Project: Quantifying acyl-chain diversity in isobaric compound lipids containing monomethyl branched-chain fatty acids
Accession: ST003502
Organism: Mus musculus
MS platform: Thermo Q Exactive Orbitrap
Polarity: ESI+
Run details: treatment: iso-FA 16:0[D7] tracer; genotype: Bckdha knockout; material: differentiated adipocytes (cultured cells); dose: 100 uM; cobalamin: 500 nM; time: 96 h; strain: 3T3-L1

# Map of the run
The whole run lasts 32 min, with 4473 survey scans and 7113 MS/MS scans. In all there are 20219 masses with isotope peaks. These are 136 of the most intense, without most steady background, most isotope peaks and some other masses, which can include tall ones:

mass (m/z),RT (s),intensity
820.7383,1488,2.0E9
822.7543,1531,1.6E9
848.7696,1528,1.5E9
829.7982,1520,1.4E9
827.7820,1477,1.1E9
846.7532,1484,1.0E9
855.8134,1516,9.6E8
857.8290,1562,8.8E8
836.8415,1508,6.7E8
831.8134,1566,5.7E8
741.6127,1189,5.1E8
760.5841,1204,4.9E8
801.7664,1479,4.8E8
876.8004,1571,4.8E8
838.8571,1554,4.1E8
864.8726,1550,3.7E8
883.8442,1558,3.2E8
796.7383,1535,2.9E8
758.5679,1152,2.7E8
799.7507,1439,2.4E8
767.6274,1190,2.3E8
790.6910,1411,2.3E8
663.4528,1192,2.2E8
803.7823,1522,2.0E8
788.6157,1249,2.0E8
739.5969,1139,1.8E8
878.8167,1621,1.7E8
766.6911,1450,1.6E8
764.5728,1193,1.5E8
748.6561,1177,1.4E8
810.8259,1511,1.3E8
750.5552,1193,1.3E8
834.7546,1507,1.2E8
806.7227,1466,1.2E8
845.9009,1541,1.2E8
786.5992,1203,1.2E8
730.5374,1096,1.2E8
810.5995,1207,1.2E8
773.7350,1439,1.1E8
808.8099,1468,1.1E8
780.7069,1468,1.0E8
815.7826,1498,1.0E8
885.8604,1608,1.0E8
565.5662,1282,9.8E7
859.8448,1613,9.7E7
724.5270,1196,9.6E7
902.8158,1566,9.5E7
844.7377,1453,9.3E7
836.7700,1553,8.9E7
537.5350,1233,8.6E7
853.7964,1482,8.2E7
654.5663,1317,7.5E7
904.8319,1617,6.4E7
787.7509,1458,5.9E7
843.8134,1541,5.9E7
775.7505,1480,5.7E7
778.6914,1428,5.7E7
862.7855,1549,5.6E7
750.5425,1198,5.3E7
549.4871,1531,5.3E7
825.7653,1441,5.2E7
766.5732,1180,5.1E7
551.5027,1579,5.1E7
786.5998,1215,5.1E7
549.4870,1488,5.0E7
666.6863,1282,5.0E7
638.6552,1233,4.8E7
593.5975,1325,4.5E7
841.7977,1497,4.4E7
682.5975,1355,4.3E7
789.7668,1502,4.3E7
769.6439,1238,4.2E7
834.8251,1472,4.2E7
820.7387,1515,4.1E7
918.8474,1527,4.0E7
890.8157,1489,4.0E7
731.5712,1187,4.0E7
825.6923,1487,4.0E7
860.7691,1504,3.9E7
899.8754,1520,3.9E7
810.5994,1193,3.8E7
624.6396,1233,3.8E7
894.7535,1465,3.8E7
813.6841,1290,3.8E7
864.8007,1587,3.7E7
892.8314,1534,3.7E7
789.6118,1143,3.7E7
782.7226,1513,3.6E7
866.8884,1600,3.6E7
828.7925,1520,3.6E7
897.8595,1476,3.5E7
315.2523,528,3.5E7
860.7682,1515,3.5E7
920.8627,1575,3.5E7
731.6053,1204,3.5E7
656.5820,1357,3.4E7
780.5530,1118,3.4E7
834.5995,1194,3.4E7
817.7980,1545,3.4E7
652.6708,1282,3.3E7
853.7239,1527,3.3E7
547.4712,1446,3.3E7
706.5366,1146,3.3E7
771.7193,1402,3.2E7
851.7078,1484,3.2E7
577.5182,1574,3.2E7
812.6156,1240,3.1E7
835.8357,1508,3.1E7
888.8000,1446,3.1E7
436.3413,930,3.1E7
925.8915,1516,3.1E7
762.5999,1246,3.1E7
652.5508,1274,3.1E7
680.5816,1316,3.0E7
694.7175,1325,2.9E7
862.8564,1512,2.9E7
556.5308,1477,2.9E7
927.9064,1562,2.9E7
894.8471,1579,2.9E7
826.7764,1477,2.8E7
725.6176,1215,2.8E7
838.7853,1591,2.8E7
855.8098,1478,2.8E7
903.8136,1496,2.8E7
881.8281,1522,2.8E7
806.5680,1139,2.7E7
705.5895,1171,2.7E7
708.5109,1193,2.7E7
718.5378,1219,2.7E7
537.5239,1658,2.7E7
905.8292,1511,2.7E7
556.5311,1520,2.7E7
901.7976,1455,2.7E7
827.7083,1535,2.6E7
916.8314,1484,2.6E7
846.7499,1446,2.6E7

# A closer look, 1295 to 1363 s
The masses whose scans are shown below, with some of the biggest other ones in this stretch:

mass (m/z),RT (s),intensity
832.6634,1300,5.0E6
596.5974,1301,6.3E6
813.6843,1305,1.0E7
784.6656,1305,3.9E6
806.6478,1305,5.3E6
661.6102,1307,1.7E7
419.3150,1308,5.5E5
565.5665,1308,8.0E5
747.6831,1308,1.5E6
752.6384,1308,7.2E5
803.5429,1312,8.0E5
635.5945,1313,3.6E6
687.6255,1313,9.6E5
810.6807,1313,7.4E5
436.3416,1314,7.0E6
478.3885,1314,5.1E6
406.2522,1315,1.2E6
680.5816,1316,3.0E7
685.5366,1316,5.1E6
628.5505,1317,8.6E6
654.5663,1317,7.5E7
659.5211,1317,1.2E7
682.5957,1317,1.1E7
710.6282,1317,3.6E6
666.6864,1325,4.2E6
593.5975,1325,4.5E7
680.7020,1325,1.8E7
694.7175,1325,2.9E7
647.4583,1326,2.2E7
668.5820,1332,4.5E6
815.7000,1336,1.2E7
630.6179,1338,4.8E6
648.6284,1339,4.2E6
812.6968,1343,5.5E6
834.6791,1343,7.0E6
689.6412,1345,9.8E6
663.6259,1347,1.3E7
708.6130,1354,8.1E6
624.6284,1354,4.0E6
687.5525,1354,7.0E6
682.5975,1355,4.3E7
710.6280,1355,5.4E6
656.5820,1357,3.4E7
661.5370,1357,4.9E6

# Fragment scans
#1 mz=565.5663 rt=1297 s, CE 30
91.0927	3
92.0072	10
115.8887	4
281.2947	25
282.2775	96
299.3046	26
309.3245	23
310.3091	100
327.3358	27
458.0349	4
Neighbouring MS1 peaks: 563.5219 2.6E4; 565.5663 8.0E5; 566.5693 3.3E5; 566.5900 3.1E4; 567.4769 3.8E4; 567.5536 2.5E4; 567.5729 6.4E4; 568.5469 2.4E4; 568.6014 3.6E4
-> [M+H]+ of C36H72N2O2; a weak lead is N-[2-(hexadecanoylamino)ethyl]octadecanamide, CCCCCCCCCCCCCCCCCC(=O)NCCNC(=O)CCCCCCCCCCCCCCC or something close to it. (p = 0.64).
Fragment ions: 281.2947 = C18H37N2+; 282.2775 = C18H36NO+; 299.3046 = C18H39N2O+; 309.3245 = C20H41N2+; 310.3091 = C20H40NO+; 327.3358 = C20H43N2O+

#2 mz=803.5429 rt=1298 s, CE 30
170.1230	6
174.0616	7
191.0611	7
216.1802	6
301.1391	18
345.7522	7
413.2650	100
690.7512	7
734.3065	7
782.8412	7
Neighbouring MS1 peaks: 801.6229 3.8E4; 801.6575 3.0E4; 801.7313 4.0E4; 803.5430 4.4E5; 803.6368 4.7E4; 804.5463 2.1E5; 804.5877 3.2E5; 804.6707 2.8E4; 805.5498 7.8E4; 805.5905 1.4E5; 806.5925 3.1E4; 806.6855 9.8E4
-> Ion formula probably C48H76NaO8+. (p = 0.74). Class: Steroids and steroid derivatives.
Fragment ions: 301.1391 = C16H22NaO4+; 413.2650 = C24H38NaO4+

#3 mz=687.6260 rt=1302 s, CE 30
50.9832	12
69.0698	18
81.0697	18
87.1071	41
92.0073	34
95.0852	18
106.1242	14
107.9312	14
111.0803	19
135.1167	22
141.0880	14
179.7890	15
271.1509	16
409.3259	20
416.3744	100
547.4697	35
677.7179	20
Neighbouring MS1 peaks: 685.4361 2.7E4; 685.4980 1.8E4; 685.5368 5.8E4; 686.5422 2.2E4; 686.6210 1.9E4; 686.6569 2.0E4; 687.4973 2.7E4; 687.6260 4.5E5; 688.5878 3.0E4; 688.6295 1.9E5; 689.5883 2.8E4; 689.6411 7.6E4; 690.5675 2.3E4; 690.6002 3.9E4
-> Small ions: 135.1167 C10H15+, 111.0803 C7H11O+, 95.0852 C7H11+, 81.0697 C6H9+, 69.0698 C5H9+. No formula scored well. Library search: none.

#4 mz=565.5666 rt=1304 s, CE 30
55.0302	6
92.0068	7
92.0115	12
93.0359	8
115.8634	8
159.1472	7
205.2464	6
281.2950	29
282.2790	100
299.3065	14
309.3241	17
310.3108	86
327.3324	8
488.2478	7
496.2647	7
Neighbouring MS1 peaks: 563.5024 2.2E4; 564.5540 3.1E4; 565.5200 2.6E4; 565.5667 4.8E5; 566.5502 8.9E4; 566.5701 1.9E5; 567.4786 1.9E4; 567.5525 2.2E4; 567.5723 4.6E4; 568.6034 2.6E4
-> Ion formula probably C36H73N2O2+. This spectrum alone may not be enough to confirm it.

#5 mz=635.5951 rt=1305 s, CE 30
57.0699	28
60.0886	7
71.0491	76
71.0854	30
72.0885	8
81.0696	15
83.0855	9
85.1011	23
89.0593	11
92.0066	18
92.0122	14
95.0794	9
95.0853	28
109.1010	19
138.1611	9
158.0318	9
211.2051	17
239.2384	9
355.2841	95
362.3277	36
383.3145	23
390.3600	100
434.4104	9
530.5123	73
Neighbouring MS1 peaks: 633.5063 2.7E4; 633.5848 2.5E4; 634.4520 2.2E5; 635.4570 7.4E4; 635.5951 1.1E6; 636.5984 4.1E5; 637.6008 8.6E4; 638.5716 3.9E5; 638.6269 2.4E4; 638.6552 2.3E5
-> Small ions: 109.1010 C8H13+, 95.0853 C7H11+, 89.0593 C4H9O2+, 85.1011 C6H13+, 83.0855 C6H11+, 81.0696 C6H9+, 71.0854 C5H11+, 71.0491 C4H7O+, 57.0699 C4H9+. No formula scored well. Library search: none.

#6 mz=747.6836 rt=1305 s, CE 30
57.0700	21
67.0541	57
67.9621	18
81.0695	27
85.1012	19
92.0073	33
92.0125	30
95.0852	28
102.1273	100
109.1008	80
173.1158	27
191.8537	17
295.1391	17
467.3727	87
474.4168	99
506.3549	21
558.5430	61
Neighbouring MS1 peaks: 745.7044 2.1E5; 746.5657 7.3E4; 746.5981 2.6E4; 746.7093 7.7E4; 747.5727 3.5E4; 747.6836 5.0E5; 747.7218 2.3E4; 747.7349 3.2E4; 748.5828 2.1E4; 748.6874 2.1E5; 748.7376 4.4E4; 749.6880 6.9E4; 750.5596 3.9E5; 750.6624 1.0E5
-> Small ions: 109.1008 C8H13+, 102.1273 C6H16N+, 95.0852 C7H11+, 85.1012 C6H13+, 81.0695 C6H9+, 67.0541 C5H7+, 57.0700 C4H9+. No formula scored well. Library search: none.

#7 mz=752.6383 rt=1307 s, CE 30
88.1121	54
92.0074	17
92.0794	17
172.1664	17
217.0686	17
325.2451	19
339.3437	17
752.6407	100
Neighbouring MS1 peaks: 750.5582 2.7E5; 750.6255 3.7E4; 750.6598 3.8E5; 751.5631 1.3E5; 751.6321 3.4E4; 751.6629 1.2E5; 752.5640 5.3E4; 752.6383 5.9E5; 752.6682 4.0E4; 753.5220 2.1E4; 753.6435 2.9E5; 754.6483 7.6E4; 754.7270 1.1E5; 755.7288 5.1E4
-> Ion formula probably C45H86NO7+. A better scan would help confirm this.

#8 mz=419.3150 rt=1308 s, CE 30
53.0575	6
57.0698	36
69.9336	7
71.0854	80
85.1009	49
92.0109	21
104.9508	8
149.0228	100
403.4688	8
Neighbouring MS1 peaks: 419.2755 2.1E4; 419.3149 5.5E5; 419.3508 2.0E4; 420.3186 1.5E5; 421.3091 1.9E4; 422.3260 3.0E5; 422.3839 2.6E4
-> Ion C26H43O4+, likely [M+H]+ of C26H42O4; structure open. (p = 0.97).
Fragment ions: 57.0698 = C4H9+; 71.0854 = C5H11+; 85.1009 = C6H13+; 149.0228 = C8H5O3+

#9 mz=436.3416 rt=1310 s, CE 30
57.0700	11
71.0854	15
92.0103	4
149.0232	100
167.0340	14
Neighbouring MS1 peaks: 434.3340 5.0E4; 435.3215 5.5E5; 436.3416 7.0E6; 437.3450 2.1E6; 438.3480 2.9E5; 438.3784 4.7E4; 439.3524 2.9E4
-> Ion C26H46NO4+, likely [M+NH4]+ of C26H42O4; structure open. (p = 0.93). Class: Benzene and substituted derivatives.
Structure candidates for C26H42O4 [M+NH4]+, most likely first: Dinonyl phthalate, CCCCCCCCCOC(=O)c1ccccc1C(=O)OCCCCCCCCC: 11%; Octyl decyl phthalate, CCCCCCCCCCOC(=O)c1ccccc1C(=O)OCCCCCCCC: 5%; 1-O-heptyl 2-O-undecyl benzene-1,2-dicarboxylate, CCCCCCCCCCCOC(=O)c1ccccc1C(=O)OCCCCCCC: 4%; bis(2-ethylheptyl) benzene-1,2-dicarboxylate, CCCCCC(CC)COC(=O)c1ccccc1C(=O)OCC(CC)CCCCC: 3%; none of these: 77%
Fragment ions: 57.0700 = C4H9+; 71.0854 = C5H11+; 149.0232 = C8H5O3+; 167.0340 = C8H7O4+

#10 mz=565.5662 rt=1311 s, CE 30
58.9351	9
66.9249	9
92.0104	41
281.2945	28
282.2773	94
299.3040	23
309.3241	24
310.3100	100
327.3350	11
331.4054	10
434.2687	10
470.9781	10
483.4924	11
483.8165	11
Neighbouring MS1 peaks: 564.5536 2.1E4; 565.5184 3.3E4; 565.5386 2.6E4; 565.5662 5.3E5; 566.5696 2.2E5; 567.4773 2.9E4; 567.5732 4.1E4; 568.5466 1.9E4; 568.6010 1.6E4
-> [M+H]+ of C36H72N2O2; a weak lead is N-[2-(hexadecanoylamino)ethyl]octadecanamide, CCCCCCCCCCCCCCCCCC(=O)NCCNC(=O)CCCCCCCCCCCCCCC or something close to it.

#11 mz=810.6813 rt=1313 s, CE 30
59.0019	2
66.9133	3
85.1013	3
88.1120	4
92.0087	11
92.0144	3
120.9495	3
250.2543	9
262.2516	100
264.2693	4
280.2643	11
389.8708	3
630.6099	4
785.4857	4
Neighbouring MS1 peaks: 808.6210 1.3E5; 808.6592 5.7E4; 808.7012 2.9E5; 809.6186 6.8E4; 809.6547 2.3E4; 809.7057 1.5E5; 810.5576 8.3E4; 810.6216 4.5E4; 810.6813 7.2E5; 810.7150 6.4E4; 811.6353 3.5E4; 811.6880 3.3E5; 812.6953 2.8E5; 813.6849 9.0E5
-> Likely the lipid HexCer 42:2;O2 (C48H91NO8, [M+H]+). A better scan would help confirm this. (p = 0.70).
Fragment ions: 262.2516 = C18H32N+

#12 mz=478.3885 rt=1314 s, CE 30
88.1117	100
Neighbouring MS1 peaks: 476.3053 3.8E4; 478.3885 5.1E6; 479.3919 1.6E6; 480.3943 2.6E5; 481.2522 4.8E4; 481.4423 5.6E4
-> Ion formula probably C29H52NO4+. (p = 0.81).
Fragment ions: 88.1117 = C5H14N+

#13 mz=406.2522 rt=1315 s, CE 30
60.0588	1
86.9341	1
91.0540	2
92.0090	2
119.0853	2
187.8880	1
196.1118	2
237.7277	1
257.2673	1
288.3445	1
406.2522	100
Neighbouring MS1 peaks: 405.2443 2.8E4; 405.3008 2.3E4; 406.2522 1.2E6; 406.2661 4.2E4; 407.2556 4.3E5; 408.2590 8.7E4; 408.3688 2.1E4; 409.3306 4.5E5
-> Ion formula probably C30H32N+.

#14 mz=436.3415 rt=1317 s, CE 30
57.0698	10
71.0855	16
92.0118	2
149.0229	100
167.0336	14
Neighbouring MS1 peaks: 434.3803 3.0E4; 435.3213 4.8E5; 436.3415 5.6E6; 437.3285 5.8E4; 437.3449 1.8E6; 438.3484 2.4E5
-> Ion C26H46NO4+, likely [M+NH4]+ of C26H42O4; structure open. (p = 0.93). Class: Benzene and substituted derivatives.
Structure candidates for C26H42O4 [M+NH4]+, most likely first: Dinonyl phthalate, CCCCCCCCCOC(=O)c1ccccc1C(=O)OCCCCCCCCC: 11%; Octyl decyl phthalate, CCCCCCCCCCOC(=O)c1ccccc1C(=O)OCCCCCCCC: 5%; 1-O-heptyl 2-O-undecyl benzene-1,2-dicarboxylate, CCCCCCCCCCCOC(=O)c1ccccc1C(=O)OCCCCCCC: 4%; bis(2-ethylheptyl) benzene-1,2-dicarboxylate, CCCCCC(CC)COC(=O)c1ccccc1C(=O)OCC(CC)CCCCC: 3%; none of these: 77%
Fragment ions: 57.0698 = C4H9+; 71.0855 = C5H11+; 149.0229 = C8H5O3+; 167.0336 = C8H7O4+

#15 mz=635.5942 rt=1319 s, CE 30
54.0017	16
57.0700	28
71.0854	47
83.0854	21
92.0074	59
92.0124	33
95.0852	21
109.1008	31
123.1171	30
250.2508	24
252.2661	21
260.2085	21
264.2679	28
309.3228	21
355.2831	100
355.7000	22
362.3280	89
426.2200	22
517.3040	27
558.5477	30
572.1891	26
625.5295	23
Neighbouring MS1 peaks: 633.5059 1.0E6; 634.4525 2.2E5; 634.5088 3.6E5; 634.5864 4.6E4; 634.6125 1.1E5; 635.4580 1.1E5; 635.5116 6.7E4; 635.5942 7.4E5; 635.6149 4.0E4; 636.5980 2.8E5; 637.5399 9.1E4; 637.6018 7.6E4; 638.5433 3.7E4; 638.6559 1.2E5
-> Small ions: 123.1171 C9H15+, 109.1008 C8H13+, 95.0852 C7H11+, 83.0854 C6H11+, 71.0854 C5H11+, 57.0700 C4H9+. No formula scored well. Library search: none.

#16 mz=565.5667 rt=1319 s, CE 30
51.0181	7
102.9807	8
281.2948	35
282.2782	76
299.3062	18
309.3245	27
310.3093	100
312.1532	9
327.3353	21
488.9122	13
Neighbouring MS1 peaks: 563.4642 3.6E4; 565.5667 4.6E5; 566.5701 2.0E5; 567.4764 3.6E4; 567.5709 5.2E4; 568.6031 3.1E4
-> [M+H]+ of C36H72N2O2; a weak lead is N-[2-(hexadecanoylamino)ethyl]octadecanamide, CCCCCCCCCCCCCCCCCC(=O)NCCNC(=O)CCCCCCCCCCCCCCC or something close to it. (p = 0.63). Class: Fatty Acyls.
Fragment ions: 281.2948 = C18H37N2+; 282.2782 = C18H36NO+; 309.3245 = C20H41N2+; 310.3093 = C20H40NO+; 327.3353 = C20H43N2O+

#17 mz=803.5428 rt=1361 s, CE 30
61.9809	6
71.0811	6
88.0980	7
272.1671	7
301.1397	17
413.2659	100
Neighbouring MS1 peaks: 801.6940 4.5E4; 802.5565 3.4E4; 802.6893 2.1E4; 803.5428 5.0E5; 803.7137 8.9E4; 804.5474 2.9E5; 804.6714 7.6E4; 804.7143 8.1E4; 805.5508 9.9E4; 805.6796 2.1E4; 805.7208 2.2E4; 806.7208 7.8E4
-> Ion formula probably C48H76NaO8+. (p = 0.74).
Fragment ions: 301.1397 = C16H22NaO4+; 413.2659 = C24H38NaO4+

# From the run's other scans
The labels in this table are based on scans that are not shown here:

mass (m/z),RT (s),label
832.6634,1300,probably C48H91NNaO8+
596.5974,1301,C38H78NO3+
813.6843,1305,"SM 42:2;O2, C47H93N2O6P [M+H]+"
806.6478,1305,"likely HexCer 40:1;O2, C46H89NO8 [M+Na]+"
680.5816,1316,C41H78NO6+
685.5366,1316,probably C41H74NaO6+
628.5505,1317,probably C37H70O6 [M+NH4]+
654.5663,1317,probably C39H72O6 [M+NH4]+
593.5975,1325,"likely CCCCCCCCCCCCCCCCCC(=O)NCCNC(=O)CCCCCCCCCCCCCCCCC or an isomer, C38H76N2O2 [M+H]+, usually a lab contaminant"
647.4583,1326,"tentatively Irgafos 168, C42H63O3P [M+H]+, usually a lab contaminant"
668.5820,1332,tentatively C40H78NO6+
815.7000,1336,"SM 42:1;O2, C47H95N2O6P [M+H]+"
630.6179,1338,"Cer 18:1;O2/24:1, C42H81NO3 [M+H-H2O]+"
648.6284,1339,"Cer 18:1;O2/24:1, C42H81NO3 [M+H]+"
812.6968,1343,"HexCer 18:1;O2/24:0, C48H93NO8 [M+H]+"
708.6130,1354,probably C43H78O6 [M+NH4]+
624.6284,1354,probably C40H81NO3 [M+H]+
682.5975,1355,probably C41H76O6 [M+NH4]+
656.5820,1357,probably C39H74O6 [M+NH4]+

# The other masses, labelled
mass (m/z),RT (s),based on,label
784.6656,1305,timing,probably [M+H]+ of the molecule that gives 806.6478 (likely HexCer 40:1;O2)
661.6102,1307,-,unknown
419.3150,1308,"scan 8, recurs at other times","probably C26H42O4 [M+H]+ (perhaps background, or a peak's tail)"
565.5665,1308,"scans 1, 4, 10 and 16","tentatively N-[2-(hexadecanoylamino)ethyl]octadecanamide or an isomer, C36H72N2O2 [M+H]+, usually a lab contaminant"
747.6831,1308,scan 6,unknown
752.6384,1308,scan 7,tentatively C45H86NO7+
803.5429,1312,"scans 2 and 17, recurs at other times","tentatively C48H76NaO8+ (perhaps background, or a peak's tail)"
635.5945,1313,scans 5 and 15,unknown
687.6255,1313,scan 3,unknown
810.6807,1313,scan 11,"likely HexCer 42:2;O2, C48H91NO8 [M+H]+"
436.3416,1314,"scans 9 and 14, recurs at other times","probably C26H42O4 [M+NH4]+ (perhaps background, or a peak's tail)"
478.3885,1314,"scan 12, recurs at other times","tentatively C29H52NO4+ (perhaps background, or a peak's tail)"
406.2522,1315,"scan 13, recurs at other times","tentatively C30H32N+ (perhaps background, or a peak's tail)"
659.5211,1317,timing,probably [M+Na]+ of the molecule that gives 654.5663 (C39H72O6)
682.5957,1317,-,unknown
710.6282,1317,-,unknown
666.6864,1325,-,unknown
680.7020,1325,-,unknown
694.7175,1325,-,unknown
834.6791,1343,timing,probably [M+Na]+ of the molecule that gives 812.6968 (HexCer 18:1;O2/24:0)
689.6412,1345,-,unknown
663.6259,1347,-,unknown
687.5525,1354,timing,probably [M+Na]+ of the molecule that gives 682.5975 (C41H76O6)
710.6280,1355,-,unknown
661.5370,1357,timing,probably [M+Na]+ of the molecule that gives 656.5820 (C39H74O6)

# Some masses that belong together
- At 1305 s, 2 masses probably come from one molecule, likely HexCer 40:1;O2 (C46H89NO8): 806.6478 [M+Na]+ and 784.6656 [M+H]+.
- At 1317 s, 2 masses probably come from one molecule, C39H72O6: 654.5663 [M+NH4]+ and 659.5211 [M+Na]+.
- At 1343 s, 2 masses probably come from one molecule, HexCer 18:1;O2/24:0 (C48H93NO8): 812.6968 [M+H]+ and 834.6791 [M+Na]+.
- At 1355 s, 2 masses probably come from one molecule, C41H76O6: 682.5975 [M+NH4]+ and 687.5525 [M+Na]+.
- At 1357 s, 2 masses probably come from one molecule, C39H74O6: 656.5820 [M+NH4]+ and 661.5370 [M+Na]+.